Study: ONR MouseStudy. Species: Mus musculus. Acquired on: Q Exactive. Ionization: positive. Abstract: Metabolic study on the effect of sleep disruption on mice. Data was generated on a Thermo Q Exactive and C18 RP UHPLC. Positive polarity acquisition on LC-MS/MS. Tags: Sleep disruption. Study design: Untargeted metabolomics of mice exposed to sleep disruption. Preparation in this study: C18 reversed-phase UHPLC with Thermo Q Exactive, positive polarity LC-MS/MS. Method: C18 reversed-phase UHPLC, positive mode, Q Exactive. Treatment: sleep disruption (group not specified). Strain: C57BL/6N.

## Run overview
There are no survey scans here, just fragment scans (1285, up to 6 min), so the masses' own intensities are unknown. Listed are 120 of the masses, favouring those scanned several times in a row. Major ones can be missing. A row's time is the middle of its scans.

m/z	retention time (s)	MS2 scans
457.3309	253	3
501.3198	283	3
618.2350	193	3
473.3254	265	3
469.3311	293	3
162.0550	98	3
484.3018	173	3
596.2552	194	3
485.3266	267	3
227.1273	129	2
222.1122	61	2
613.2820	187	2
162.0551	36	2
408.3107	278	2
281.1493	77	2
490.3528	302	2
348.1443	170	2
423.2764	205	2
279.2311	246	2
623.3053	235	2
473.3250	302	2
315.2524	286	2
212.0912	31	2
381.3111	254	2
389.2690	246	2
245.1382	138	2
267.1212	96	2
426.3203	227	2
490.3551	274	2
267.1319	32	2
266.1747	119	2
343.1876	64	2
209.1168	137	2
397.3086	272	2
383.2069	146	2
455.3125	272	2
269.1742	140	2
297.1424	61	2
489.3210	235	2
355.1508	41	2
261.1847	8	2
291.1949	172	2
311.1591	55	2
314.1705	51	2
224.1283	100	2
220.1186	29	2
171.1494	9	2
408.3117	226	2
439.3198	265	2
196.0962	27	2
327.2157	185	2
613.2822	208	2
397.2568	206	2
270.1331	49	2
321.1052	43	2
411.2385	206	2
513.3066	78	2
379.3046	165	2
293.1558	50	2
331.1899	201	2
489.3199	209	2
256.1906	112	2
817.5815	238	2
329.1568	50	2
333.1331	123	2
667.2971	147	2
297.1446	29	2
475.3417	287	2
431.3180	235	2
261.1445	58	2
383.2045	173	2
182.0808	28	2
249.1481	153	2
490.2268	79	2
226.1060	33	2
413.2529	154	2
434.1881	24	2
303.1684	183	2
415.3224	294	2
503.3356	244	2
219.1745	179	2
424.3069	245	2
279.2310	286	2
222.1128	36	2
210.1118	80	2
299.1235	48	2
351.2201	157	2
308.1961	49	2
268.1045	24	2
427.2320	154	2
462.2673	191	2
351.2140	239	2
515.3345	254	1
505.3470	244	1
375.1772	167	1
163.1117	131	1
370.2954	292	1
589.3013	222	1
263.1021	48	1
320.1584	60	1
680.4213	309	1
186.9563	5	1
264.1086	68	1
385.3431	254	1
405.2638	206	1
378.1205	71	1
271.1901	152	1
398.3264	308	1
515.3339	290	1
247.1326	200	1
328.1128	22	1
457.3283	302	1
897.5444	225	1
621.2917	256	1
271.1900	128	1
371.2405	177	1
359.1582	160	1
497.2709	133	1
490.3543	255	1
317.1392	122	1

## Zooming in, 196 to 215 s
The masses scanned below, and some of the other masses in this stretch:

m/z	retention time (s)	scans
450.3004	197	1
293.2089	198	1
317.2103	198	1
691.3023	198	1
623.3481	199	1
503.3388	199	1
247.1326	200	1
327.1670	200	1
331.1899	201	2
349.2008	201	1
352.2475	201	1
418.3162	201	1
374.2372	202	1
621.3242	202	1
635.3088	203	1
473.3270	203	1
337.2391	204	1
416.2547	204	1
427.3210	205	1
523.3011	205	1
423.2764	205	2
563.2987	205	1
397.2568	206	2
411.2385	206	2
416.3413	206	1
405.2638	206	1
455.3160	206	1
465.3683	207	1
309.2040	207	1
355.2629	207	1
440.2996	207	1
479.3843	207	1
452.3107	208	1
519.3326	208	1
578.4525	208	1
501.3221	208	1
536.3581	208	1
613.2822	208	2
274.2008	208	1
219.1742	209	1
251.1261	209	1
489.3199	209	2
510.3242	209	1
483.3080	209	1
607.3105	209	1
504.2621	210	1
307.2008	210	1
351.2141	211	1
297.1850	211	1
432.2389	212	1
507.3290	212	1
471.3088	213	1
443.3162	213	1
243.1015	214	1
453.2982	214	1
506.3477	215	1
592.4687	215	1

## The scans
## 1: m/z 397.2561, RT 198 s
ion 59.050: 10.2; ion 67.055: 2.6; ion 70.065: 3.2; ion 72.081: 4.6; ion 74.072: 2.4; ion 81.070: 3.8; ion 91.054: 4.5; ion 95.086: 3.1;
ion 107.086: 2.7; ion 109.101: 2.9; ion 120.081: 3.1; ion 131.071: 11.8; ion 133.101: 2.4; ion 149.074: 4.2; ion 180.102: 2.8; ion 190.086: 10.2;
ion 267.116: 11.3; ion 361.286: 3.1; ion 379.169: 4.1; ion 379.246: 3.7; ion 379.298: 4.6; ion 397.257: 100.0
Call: Precursor loses H2O to 379.246. Fragments with one fitting formula: 120.081 C8H10N+, 109.101 C8H13+, 107.086 C8H11+, 95.086 C7H11+, 91.054 C7H7+, 81.070 C6H9+, 74.072 C2H8N3+, 72.081 C4H10N+, 70.065 C4H8N+, 67.055 C5H7+, 59.050 C3H7O+. Often a marker: 120.081 (phenylalanine immonium), 91.054 (benzyl or tropylium), 70.065 (proline immonium); isomers are possible.

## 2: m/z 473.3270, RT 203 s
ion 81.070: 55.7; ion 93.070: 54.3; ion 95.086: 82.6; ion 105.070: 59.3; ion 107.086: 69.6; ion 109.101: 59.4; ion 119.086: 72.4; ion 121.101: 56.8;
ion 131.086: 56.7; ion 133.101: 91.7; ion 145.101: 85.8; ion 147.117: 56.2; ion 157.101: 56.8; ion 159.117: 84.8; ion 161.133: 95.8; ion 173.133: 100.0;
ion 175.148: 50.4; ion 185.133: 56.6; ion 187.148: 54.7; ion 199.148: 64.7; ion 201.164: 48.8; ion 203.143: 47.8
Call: Fragments with one fitting formula: 173.133 C13H17+, 161.133 C12H17+, 159.117 C12H15+, 157.101 C12H13+, 147.117 C11H15+, 145.101 C11H13+, 131.086 C10H11+, 119.086 C9H11+, 109.101 C8H13+, 107.086 C8H11+, 105.070 C8H9+, 95.086 C7H11+, 93.070 C7H9+, 81.070 C6H9+.

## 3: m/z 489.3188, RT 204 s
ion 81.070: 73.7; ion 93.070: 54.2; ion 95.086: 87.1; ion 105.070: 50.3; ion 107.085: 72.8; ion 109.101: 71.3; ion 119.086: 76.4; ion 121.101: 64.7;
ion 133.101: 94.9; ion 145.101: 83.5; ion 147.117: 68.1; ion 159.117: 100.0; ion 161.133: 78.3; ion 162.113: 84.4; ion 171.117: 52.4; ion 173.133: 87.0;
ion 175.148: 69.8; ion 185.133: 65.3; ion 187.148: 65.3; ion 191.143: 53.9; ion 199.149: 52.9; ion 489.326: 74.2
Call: Fragments with one fitting formula: 173.133 C13H17+, 171.117 C13H15+, 161.133 C12H17+, 159.117 C12H15+, 147.117 C11H15+, 145.101 C11H13+, 119.086 C9H11+, 109.101 C8H13+, 107.085 C8H11+, 105.070 C8H9+, 95.086 C7H11+, 93.070 C7H9+, 81.070 C6H9+.

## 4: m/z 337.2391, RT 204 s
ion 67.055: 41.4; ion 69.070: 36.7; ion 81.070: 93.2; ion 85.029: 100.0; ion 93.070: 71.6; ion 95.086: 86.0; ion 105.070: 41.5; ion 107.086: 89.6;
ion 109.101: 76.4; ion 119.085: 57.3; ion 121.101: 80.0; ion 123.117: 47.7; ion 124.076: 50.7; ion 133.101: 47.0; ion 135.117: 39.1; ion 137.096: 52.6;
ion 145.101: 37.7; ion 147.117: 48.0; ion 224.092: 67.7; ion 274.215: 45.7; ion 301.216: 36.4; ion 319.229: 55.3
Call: C20H33O4+; most likely C20H32O4 as [M+H]+. No structure assigned. A better scan would help confirm this.
Peak formulas, by exact mass: m/z 67.055 C5H7+; m/z 69.070 C5H9+; m/z 81.070 C6H9+; m/z 85.029 C4H5O2+; m/z 93.070 C7H9+; m/z 95.086 C7H11+; m/z 105.070 C8H9+; m/z 107.086 C8H11+; m/z 109.101 C8H13+; m/z 119.085 C9H11+; m/z 123.117 C9H15+; m/z 135.117 C10H15+; m/z 137.096 C9H13O+; m/z 145.101 C11H13+; m/z 147.117 C11H15+; m/z 301.216 C20H29O2+ loss of 2 H2O; m/z 319.229 C20H31O3+ loss of H2O

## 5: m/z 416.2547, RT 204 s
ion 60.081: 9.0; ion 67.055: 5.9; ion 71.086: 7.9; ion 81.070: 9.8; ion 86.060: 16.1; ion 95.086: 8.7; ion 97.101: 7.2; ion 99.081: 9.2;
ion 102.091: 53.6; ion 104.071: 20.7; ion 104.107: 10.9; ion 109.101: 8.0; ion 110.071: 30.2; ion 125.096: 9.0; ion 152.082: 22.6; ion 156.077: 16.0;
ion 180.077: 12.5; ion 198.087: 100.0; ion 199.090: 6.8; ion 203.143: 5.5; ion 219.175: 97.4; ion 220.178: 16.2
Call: C23H34N3O4+; most likely C23H33N3O4 as [M+H]+. No structure assigned.
Peak formulas, by exact mass: m/z 60.081 C3H10N+; m/z 67.055 C5H7+; m/z 71.086 C5H11+; m/z 81.070 C6H9+; m/z 86.060 C4H8NO+; m/z 95.086 C7H11+; m/z 97.101 C7H13+; m/z 99.081 C6H11O+; m/z 102.091 C5H12NO+; m/z 104.071 C4H10NO2+; m/z 104.107 C5H14NO+; m/z 109.101 C8H13+; m/z 110.071 C5H8N3+; m/z 125.096 C8H13O+; m/z 152.082 C7H10N3O+; m/z 156.077 C6H10N3O2+; m/z 180.077 C8H10N3O2+; m/z 198.087 C8H12N3O3+; m/z 203.143 C14H19O+; m/z 219.175 C15H23O+
Structure candidates for C23H33N3O4 [M+H]+, most likely first: CC(=O)NC(Cc1cncn1Cc1cc(C(C)(C)C)c(O)c(C(C)(C)C)c1)C(=O)O (in silico) (0.11); CC(=O)NC(Cc1cn(Cc2cc(C(C)(C)C)c(O)c(C(C)(C)C)c2)cn1)C(=O)O (in silico) (0.04); not listed (0.85)

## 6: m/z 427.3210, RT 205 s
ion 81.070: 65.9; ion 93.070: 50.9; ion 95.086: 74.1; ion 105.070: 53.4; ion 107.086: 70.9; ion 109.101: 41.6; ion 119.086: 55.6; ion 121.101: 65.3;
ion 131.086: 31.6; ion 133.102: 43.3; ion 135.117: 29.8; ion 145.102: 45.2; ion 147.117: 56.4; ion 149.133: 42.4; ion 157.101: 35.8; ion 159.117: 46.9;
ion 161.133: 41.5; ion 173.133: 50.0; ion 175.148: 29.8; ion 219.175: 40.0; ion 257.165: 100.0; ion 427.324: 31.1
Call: Fragments with one fitting formula: 173.133 C13H17+, 161.133 C12H17+, 159.117 C12H15+, 157.101 C12H13+, 149.133 C11H17+, 147.117 C11H15+, 145.102 C11H13+, 135.117 C10H15+, 131.086 C10H11+, 119.086 C9H11+, 109.101 C8H13+, 107.086 C8H11+, 105.070 C8H9+, 95.086 C7H11+, 93.070 C7H9+, 81.070 C6H9+.

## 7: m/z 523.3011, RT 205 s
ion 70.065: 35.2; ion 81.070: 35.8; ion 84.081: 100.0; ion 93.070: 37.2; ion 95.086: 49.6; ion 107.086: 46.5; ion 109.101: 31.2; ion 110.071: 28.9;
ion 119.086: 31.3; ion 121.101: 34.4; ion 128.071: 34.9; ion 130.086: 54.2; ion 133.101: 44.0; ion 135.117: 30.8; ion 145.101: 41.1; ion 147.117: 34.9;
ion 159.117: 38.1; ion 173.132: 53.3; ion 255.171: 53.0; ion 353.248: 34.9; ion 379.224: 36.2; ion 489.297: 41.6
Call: Formula candidates: C27H43N2O8+ 0.15. Fragments with one fitting formula: 173.132 C13H17+, 159.117 C12H15+, 147.117 C11H15+, 145.101 C11H13+, 135.117 C10H15+, 119.086 C9H11+, 109.101 C8H13+, 107.086 C8H11+, 95.086 C7H11+, 93.070 C7H9+, 84.081 C5H10N+, 81.070 C6H9+, 70.065 C4H8N+. Often a marker: 84.081 (lysine or pipecolate immonium), 70.065 (proline immonium); isomers are possible.

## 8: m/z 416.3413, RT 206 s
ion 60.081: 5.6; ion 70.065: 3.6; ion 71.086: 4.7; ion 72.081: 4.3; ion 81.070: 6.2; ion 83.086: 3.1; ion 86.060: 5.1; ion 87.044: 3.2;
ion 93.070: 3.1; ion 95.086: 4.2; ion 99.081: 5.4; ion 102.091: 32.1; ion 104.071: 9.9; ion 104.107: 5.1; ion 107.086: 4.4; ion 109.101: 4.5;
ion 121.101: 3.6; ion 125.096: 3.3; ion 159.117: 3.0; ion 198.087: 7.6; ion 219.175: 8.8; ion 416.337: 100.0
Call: Fragments with one fitting formula: 159.117 C12H15+, 125.096 C8H13O+, 109.101 C8H13+, 107.086 C8H11+, 104.107 C5H14NO+, 104.071 C4H10NO2+, 95.086 C7H11+, 93.070 C7H9+, 87.044 C4H7O2+, 86.060 C4H8NO+, 83.086 C6H11+, 81.070 C6H9+, 72.081 C4H10N+, 71.086 C5H11+, 70.065 C4H8N+, 60.081 C3H10N+. Often a marker: 104.107 (choline); isomers are possible.

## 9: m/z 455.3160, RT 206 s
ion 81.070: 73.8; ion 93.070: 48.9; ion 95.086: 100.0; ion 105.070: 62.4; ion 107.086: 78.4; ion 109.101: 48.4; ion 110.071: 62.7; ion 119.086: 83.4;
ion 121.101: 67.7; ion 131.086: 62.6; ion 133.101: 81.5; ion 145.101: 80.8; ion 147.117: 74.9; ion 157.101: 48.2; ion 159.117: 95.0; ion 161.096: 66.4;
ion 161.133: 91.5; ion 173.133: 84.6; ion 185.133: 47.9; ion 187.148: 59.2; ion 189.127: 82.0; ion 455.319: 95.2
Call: Formula candidates: C30H39N4+ 0.09. Fragments with one fitting formula: 173.133 C13H17+, 161.133 C12H17+, 159.117 C12H15+, 157.101 C12H13+, 147.117 C11H15+, 145.101 C11H13+, 131.086 C10H11+, 119.086 C9H11+, 109.101 C8H13+, 107.086 C8H11+, 105.070 C8H9+, 95.086 C7H11+, 93.070 C7H9+, 81.070 C6H9+.

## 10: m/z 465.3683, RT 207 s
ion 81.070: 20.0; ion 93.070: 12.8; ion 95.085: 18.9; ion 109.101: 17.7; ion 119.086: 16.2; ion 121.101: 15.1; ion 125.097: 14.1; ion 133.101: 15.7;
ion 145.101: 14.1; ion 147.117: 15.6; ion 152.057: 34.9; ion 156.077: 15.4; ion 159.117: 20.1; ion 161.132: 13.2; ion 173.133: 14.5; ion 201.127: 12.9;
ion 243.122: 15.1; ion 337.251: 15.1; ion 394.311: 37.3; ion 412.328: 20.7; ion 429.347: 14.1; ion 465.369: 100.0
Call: [M+H]+ of C27H48N2O4; probably 1,3-diaminopropane-CA, CC(CCC(=O)NCCCN)C1CCC2C3C(O)CC4CC(O)CCC4(C)C3CC(O)C12C or a near isomer. Class: Steroids and steroid derivatives. A better scan would help confirm this.
Peak formulas, by exact mass: m/z 81.070 C6H9+; m/z 93.070 C7H9+; m/z 95.085 C7H11+; m/z 109.101 C8H13+; m/z 119.086 C9H11+; m/z 125.097 C8H13O+; m/z 145.101 C11H13+; m/z 147.117 C11H15+; m/z 159.117 C12H15+; m/z 161.132 C12H17+; m/z 173.133 C13H17+; m/z 201.127 C14H17O+; m/z 337.251 C24H33O+; m/z 394.311 C27H40NO+; m/z 429.347 C27H45N2O2+ loss of 2 H2O; m/z 465.369 C27H49N2O4+ precursor
Structure candidates, most likely first: 1,3-diaminopropane-CA, CC(CCC(=O)NCCCN)C1CCC2C3C(O)CC4CC(O)CCC4(C)C3CC(O)C12C as [M+H]+ (0.09); CC(CCC(=O)NCCCN)C1CCC2C3C(O)C(O)C4CC(O)CCC4(C)C3CCC12C as [M+H]+ (in silico) (0.06); CC(CCC(=O)NC1CC1)C1CCC2C3C(O)CC4CC(O)CCC4(C)C3CC(O)C12C as [M+NH4]+ (0.04); not listed (0.81)

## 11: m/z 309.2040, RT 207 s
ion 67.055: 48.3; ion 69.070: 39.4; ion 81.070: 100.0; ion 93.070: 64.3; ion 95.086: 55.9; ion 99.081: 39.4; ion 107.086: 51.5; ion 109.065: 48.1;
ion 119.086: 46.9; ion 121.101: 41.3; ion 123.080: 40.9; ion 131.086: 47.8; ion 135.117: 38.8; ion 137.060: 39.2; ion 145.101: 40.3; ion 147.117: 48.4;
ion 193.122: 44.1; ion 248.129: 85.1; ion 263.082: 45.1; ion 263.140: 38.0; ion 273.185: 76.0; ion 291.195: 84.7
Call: Precursor loses H2O to 291.195, 2 H2O to 273.185. Fragments with one fitting formula: 147.117 C11H15+, 145.101 C11H13+, 109.065 C7H9O+, 107.086 C8H11+, 95.086 C7H11+, 93.070 C7H9+, 81.070 C6H9+, 69.070 C5H9+, 67.055 C5H7+.

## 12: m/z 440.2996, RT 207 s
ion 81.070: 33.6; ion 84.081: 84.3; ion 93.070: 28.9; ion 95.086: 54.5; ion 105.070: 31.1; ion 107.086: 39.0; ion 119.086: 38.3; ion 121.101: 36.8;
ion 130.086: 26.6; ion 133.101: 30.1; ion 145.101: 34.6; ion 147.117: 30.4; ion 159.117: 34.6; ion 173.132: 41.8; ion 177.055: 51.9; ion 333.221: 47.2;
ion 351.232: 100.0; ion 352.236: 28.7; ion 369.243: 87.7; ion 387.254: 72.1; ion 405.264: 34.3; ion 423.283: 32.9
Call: Composition C24H42NO6+; not identified further. Class: Steroids and steroid derivatives. A better scan would help confirm this.
Peak formulas, by exact mass: m/z 81.070 C6H9+; m/z 93.070 C7H9+; m/z 95.086 C7H11+; m/z 105.070 C8H9+; m/z 107.086 C8H11+; m/z 119.086 C9H11+; m/z 145.101 C11H13+; m/z 147.117 C11H15+; m/z 159.117 C12H15+; m/z 173.132 C13H17+; m/z 177.055 C10H9O3+; m/z 351.232 C24H31O2+; m/z 369.243 C24H33O3+; m/z 387.254 C24H35O4+ loss of 2 H2O + NH3; m/z 405.264 C24H37O5+ loss of H2O + NH3

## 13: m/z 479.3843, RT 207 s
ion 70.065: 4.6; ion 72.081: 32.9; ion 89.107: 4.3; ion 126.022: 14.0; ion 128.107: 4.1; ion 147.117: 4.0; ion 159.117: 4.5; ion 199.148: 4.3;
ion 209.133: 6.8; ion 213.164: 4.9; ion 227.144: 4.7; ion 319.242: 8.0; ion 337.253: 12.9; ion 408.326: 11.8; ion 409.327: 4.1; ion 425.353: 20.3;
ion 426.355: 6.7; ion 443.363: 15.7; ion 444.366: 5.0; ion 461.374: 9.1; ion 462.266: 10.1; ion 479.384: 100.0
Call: [M+H]+ of C28H50N2O4. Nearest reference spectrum Putrescine-CA, CC(CCC(=O)NCCCCN)C1CCC2C3C(O)CC4CC(O)CCC4(C)C3CC(O)C12C; the fit is partial, so an isomer is as likely.
Peak formulas, by exact mass: m/z 72.081 C4H10N+; m/z 89.107 C4H13N2+; m/z 128.107 C7H14NO+; m/z 147.117 C11H15+; m/z 159.117 C12H15+; m/z 199.148 C15H19+; m/z 209.133 C16H17+; m/z 213.164 C16H21+; m/z 227.144 C16H19O+; m/z 408.326 C28H42NO+; m/z 425.353 C28H45N2O+ loss of 3 H2O; m/z 443.363 C28H47N2O2+ loss of 2 H2O; m/z 461.374 C28H49N2O3+ loss of H2O; m/z 479.384 C28H51N2O4+ precursor

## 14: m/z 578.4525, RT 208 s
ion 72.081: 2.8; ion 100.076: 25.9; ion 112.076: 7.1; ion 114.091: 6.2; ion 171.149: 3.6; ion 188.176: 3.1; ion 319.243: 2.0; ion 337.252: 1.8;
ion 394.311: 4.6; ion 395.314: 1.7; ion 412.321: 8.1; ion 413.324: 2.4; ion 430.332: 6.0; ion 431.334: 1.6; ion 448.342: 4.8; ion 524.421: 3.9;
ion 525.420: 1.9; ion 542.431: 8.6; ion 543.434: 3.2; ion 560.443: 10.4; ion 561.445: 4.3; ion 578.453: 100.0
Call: C33H60N3O5+; most likely C33H59N3O5 as [M+H]+. No structure assigned. Class: Steroids and steroid derivatives.
Peak formulas, by exact mass: m/z 72.081 C4H10N+; m/z 100.076 C5H10NO+; m/z 112.076 C6H10NO+; m/z 114.091 C6H12NO+; m/z 171.149 C9H19N2O+; m/z 188.176 C9H22N3O+; m/z 430.332 C27H44NO3+; m/z 448.342 C27H46NO4+; m/z 524.421 C33H54N3O2+ loss of 3 H2O; m/z 542.431 C33H56N3O3+ loss of 2 H2O; m/z 560.443 C33H58N3O4+ loss of H2O; m/z 578.453 C33H60N3O5+ precursor
Structure candidates for C33H59N3O5 [M+H]+, most likely first: CC(=O)NCCCCNCCCNC(=O)CCC(C)C1CCC2C3C(O)C(O)C4CC(O)CCC4(C)C3CCC12C (0.12); N-acetyl-spermidine-CA, CC(=O)NCCCCNCCCNC(=O)CCC(C)C1CCC2C3C(O)CC4CC(O)CCC4(C)C3CC(O)C12C (0.09); CC(=O)NCCCNCCCCNC(=O)CCC(C)C1CCC2C3C(O)CC4CC(O)CCC4(C)C3CC(O)C12C (in silico) (0.03); not listed (0.76)

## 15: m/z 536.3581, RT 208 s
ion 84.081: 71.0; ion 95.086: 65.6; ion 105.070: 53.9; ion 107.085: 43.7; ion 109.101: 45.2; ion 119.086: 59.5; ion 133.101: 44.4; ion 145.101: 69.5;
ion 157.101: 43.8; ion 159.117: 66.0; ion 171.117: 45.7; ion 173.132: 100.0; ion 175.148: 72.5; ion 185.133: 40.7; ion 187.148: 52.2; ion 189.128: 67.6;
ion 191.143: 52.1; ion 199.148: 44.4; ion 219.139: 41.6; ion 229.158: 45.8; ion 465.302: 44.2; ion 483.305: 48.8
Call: Composition C30H50NO7+; not identified further.
Peak formulas, by exact mass: m/z 95.086 C7H11+; m/z 105.070 C8H9+; m/z 107.085 C8H11+; m/z 109.101 C8H13+; m/z 119.086 C9H11+; m/z 145.101 C11H13+; m/z 157.101 C12H13+; m/z 159.117 C12H15+; m/z 171.117 C13H15+; m/z 173.132 C13H17+; m/z 175.148 C13H19+; m/z 185.133 C14H17+; m/z 187.148 C14H19+; m/z 189.128 C13H17O+; m/z 191.143 C13H19O+; m/z 199.148 C15H19+; m/z 219.139 C14H19O2+; m/z 229.158 C16H21O+; m/z 465.302 C30H41O4+

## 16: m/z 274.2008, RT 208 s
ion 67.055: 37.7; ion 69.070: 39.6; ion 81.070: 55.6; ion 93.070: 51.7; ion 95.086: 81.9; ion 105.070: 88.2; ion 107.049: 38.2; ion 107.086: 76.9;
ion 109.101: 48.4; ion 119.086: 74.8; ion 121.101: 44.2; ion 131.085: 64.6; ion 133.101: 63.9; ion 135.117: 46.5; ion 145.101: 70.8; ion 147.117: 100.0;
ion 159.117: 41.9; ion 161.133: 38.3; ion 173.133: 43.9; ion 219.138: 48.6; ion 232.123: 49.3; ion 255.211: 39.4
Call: C14H28NO4+; most likely C14H27NO4 as [M+H]+. No structure assigned.
Peak formulas, by exact mass: m/z 67.055 C5H7+; m/z 69.070 C5H9+; m/z 81.070 C6H9+; m/z 93.070 C7H9+; m/z 95.086 C7H11+; m/z 105.070 C8H9+; m/z 107.049 C7H7O+; m/z 107.086 C8H11+; m/z 109.101 C8H13+; m/z 119.086 C9H11+; m/z 131.085 C10H11+; m/z 135.117 C10H15+; m/z 145.101 C11H13+; m/z 147.117 C11H15+; m/z 159.117 C12H15+; m/z 161.133 C12H17+; m/z 173.133 C13H17+

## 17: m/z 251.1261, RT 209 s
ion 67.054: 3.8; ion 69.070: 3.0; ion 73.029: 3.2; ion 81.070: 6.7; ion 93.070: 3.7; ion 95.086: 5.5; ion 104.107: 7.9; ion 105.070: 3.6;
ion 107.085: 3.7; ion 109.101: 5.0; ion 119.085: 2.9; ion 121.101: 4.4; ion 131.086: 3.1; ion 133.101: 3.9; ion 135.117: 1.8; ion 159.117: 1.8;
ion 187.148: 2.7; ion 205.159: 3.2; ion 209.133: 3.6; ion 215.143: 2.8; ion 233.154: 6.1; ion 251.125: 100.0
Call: C12H20NaO4+; most likely C12H20O4 as [M+Na]+. No structure assigned.
Peak formulas, by exact mass: m/z 67.054 C5H7+; m/z 69.070 C5H9+; m/z 73.029 C3H5O2+; m/z 81.070 C6H9+; m/z 93.070 C7H9+; m/z 95.086 C7H11+; m/z 105.070 C8H9+; m/z 107.085 C8H11+; m/z 109.101 C8H13+; m/z 119.085 C9H11+; m/z 131.086 C10H11+; m/z 135.117 C10H15+; m/z 159.117 C12H15+; m/z 251.125 C12H20NaO4+ precursor

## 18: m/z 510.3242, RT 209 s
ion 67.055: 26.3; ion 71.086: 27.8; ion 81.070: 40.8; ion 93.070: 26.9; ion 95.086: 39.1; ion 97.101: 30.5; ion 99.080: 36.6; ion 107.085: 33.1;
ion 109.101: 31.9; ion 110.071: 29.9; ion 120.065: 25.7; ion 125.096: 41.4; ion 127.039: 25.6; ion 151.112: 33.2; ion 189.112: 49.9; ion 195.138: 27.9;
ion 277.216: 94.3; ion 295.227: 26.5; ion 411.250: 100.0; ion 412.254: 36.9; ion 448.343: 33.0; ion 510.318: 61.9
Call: Fragments with one fitting formula: 120.065 C4H10NO3+, 109.101 C8H13+, 107.085 C8H11+, 97.101 C7H13+, 95.086 C7H11+, 93.070 C7H9+, 81.070 C6H9+, 71.086 C5H11+, 67.055 C5H7+.

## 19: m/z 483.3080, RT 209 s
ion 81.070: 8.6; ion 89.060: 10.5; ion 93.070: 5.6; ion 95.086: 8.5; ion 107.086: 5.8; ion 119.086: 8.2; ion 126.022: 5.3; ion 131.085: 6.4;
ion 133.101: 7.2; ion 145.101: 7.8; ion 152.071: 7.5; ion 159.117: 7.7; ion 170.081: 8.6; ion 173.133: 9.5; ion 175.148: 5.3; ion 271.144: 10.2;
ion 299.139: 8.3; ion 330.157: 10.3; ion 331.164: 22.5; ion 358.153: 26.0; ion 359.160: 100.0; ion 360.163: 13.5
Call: Fragments with one fitting formula: 173.133 C13H17+, 159.117 C12H15+, 145.101 C11H13+, 131.085 C10H11+, 119.086 C9H11+, 107.086 C8H11+, 95.086 C7H11+, 93.070 C7H9+, 89.060 C4H9O2+, 81.070 C6H9+.

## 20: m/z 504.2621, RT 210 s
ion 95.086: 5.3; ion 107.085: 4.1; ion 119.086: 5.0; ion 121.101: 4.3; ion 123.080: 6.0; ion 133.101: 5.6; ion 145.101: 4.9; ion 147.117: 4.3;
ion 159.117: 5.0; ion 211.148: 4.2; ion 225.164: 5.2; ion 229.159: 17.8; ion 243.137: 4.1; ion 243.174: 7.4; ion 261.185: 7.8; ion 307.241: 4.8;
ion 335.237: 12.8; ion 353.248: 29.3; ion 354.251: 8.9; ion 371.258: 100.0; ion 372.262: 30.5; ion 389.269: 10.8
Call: Composition C24H42NO8S+; not identified further.

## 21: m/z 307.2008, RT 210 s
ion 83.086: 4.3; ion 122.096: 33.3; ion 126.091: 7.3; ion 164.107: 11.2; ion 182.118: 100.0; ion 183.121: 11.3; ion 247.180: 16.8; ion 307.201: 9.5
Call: Ion formula probably C17H27N2O3+.
Peak formulas, by exact mass: m/z 83.086 C6H11+; m/z 122.096 C8H12N+; m/z 126.091 C7H12NO+; m/z 164.107 C10H14NO+; m/z 182.118 C10H16NO2+; m/z 247.180 C15H23N2O+ loss of C2H4O2; m/z 307.201 C17H27N2O3+ precursor

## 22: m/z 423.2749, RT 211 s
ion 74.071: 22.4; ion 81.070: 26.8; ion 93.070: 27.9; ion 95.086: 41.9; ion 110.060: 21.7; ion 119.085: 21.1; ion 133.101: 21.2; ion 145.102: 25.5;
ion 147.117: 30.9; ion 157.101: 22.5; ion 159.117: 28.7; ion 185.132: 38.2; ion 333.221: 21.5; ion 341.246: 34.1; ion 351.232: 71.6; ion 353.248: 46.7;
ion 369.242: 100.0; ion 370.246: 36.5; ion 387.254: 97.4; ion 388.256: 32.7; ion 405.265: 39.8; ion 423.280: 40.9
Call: C24H39O6+; most likely C24H38O6 as [M+H]+. No structure assigned. Class: Steroids and steroid derivatives.
Peak formulas, by exact mass: m/z 81.070 C6H9+; m/z 93.070 C7H9+; m/z 95.086 C7H11+; m/z 119.085 C9H11+; m/z 145.102 C11H13+; m/z 147.117 C11H15+; m/z 157.101 C12H13+; m/z 159.117 C12H15+; m/z 185.132 C14H17+; m/z 333.221 C24H29O+; m/z 341.246 C23H33O2+; m/z 351.232 C24H31O2+; m/z 369.242 C24H33O3+ loss of 3 H2O; m/z 387.254 C24H35O4+ loss of 2 H2O; m/z 405.265 C24H37O5+ loss of H2O
Structure candidates for C24H38O6 [M+H]+, most likely first: CC(CCC(=O)O)C1CCC2C3C(O)CC4CC(O)CCC4(C)C3C(=O)C(O)C12C (0.16); CC(CCC(=O)O)C1CCC2C3C(=O)C(O)C4CC(O)CCC4(C)C3CC(O)C12C (0.13); not listed (0.71)

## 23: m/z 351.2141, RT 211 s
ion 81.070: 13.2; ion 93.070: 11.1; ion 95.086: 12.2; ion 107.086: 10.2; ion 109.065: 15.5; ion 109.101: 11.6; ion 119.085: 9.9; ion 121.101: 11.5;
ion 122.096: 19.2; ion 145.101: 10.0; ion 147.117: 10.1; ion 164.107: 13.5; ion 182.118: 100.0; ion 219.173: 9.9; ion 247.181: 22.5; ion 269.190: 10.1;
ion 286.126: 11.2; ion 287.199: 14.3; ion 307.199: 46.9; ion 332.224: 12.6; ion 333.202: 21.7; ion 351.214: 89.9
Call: Precursor loses CH2O2 + H2O to 287.199. Fragments with one fitting formula: 147.117 C11H15+, 145.101 C11H13+, 122.096 C8H12N+, 119.085 C9H11+, 109.101 C8H13+, 107.086 C8H11+, 95.086 C7H11+, 93.070 C7H9+, 81.070 C6H9+.

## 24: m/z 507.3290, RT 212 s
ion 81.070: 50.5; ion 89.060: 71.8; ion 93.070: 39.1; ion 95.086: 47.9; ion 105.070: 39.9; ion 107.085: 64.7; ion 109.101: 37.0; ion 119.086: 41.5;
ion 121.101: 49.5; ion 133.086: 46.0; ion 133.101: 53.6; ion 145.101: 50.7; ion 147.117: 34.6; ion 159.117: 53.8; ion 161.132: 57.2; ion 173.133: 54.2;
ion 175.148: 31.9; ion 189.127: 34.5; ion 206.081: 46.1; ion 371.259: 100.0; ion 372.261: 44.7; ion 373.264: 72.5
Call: Fragments with one fitting formula: 173.133 C13H17+, 161.132 C12H17+, 159.117 C12H15+, 147.117 C11H15+, 145.101 C11H13+, 119.086 C9H11+, 109.101 C8H13+, 107.085 C8H11+, 105.070 C8H9+, 95.086 C7H11+, 93.070 C7H9+, 89.060 C4H9O2+, 81.070 C6H9+. Often a marker: 89.060 (polyethylene glycol unit); isomers are possible.

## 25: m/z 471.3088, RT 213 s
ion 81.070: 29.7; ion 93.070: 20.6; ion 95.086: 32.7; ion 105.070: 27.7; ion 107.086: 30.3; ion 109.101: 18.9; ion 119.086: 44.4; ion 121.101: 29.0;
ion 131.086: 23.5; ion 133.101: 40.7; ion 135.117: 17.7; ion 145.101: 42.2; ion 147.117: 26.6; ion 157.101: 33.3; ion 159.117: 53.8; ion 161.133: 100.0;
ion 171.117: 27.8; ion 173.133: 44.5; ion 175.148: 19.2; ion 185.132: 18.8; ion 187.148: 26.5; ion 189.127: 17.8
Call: C29H43O5+; most likely C29H42O5 as [M+H]+. No structure assigned.
Peak formulas, by exact mass: m/z 81.070 C6H9+; m/z 93.070 C7H9+; m/z 95.086 C7H11+; m/z 105.070 C8H9+; m/z 107.086 C8H11+; m/z 109.101 C8H13+; m/z 119.086 C9H11+; m/z 131.086 C10H11+; m/z 135.117 C10H15+; m/z 145.101 C11H13+; m/z 147.117 C11H15+; m/z 157.101 C12H13+; m/z 159.117 C12H15+; m/z 161.133 C12H17+; m/z 171.117 C13H15+; m/z 173.133 C13H17+; m/z 175.148 C13H19+; m/z 185.132 C14H17+; m/z 187.148 C14H19+; m/z 189.127 C13H17O+

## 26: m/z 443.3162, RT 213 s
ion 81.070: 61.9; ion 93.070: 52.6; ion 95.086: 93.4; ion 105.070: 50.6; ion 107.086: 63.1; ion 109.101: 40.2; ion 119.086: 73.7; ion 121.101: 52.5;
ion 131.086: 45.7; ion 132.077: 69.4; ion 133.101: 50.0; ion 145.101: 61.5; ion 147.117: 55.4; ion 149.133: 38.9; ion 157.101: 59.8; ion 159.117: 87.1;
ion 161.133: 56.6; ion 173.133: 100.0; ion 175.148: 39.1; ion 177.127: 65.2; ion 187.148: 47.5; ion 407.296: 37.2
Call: Precursor loses 2 H2O to 407.296. Fragments with one fitting formula: 173.133 C13H17+, 161.133 C12H17+, 159.117 C12H15+, 157.101 C12H13+, 149.133 C11H17+, 147.117 C11H15+, 145.101 C11H13+, 131.086 C10H11+, 119.086 C9H11+, 109.101 C8H13+, 107.086 C8H11+, 105.070 C8H9+, 95.086 C7H11+, 93.070 C7H9+, 81.070 C6H9+.

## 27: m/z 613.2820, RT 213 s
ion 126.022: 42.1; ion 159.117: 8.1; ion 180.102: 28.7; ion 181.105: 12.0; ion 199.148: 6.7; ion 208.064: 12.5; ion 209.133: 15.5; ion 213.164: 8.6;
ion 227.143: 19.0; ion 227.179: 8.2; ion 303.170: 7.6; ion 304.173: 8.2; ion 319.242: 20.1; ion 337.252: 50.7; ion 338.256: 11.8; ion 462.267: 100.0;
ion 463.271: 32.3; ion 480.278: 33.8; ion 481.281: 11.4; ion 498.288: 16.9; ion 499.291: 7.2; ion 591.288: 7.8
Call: [M+NH4]+ of C26H45NO10S2; a weak lead is 3-Sulfocholyltaurine, CC(CCC(=O)NCCS(=O)(=O)O)C1CCC2C3C(O)CC4CC(OS(=O)(=O)O)CCC4(C)C3CC(O)C12C or something close to it. Class: Steroids and steroid derivatives.
Peak formulas, by exact mass: m/z 126.022 C2H8NO3S+; m/z 159.117 C12H15+; m/z 180.102 C10H14NO2+; m/z 199.148 C15H19+; m/z 208.064 C7H14NO4S+; m/z 213.164 C16H21+; m/z 227.143 C16H19O+; m/z 227.179 C17H23+; m/z 303.170 C17H23N2O3+; m/z 304.173 C18H26NOS+; m/z 462.267 C22H40NO9+; m/z 480.278 C22H42NO10+
Structure candidates for C26H45NO10S2 [M+NH4]+, most likely first: 3-Sulfocholyltaurine, CC(CCC(=O)NCCS(=O)(=O)O)C1CCC2C3C(O)CC4CC(OS(=O)(=O)O)CCC4(C)C3CC(O)C12C (0.28); CC(CCC(=O)NCCS(=O)(=O)O)C1CCC2C3C(OS(=O)(=O)O)CC4CC(O)CCC4(C)C3CC(O)C12C (0.14); CC(CCC(=O)NCCS(=O)(=O)O)C1CCC2C3C(O)CC4CC(O)CCC4(C)C3CC(OS(=O)(=O)O)C12C (in silico) (0.03); not listed (0.55)

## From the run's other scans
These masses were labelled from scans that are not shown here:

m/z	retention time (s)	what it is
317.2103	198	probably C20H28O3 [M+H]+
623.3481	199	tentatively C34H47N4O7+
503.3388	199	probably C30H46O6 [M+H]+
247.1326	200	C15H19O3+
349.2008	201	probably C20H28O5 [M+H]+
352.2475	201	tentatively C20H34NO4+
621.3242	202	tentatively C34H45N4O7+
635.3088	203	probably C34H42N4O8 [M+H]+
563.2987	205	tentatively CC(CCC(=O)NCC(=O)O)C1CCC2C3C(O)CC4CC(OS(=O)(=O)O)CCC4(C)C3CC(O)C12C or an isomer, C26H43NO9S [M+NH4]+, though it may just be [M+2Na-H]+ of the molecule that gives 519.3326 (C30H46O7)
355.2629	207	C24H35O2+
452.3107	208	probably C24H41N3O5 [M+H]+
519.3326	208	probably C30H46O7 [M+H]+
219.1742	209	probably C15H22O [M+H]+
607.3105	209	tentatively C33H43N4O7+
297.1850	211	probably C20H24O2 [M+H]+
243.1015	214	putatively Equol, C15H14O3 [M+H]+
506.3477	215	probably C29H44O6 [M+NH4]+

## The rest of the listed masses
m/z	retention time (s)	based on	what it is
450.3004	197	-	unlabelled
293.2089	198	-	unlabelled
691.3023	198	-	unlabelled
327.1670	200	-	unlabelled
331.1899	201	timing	probably [M+H-H2O]+ of the molecule that gives 349.2008 (C20H28O5)
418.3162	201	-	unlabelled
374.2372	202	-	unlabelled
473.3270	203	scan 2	unlabelled
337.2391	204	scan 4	probably C20H32O4 [M+H]+
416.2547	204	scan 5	probably C23H33N3O4 [M+H]+
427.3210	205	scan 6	unlabelled
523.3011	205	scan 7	unlabelled
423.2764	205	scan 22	probably C24H38O6 [M+H]+
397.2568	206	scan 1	unlabelled
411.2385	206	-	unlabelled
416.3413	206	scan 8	unlabelled
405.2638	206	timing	probably [M+H-H2O]+ of the molecule that gives 423.2764 (C24H38O6)
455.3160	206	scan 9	unlabelled
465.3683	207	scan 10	likely 1,3-diaminopropane-CA or an isomer, C27H48N2O4 [M+H]+
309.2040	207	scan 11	unlabelled
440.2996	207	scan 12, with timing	probably [M+NH4]+ of the molecule that gives 423.2764 (C24H38O6)
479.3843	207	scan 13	tentatively Putrescine-CA or an isomer, C28H50N2O4 [M+H]+
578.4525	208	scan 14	probably C33H59N3O5 [M+H]+
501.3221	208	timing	probably [M+H-H2O]+ of the molecule that gives 519.3326 (C30H46O7)
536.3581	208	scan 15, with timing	probably [M+NH4]+ of the molecule that gives 519.3326 (C30H46O7)
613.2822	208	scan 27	tentatively 3-Sulfocholyltaurine or an isomer, C26H45NO10S2 [M+NH4]+
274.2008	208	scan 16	probably C14H27NO4 [M+H]+
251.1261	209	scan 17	probably C12H20O4 [M+Na]+
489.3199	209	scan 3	unlabelled
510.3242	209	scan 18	unlabelled
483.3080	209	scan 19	unlabelled
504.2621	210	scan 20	probably C24H42NO8S+
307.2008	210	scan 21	tentatively C17H27N2O3+
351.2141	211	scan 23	unlabelled
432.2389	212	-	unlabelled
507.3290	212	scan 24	unlabelled
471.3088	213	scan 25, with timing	probably [M+H-H2O]+ of the molecule that gives 506.3477 (C29H44O6)
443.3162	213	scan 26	unlabelled
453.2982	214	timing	probably [M+H-2H2O]+ of the molecule that gives 506.3477 (C29H44O6)
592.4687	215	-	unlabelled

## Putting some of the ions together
- At 201 s, 2 masses probably come from one molecule, C20H28O5: 349.2008 [M+H]+ and 331.1899 [M+H-H2O]+.
- At 205 s, 3 masses probably come from one molecule, C24H38O6: 423.2764 [M+H]+, 440.2996 [M+NH4]+ and 405.2638 [M+H-H2O]+.
- At 208 s, 3 masses probably come from one molecule, C30H46O7: 519.3326 [M+H]+, 536.3581 [M+NH4]+ and 501.3221 [M+H-H2O]+.
- At 215 s, 3 masses probably come from one molecule, C29H44O6: 506.3477 [M+NH4]+, 471.3088 [M+H-H2O]+ and 453.2982 [M+H-2H2O]+.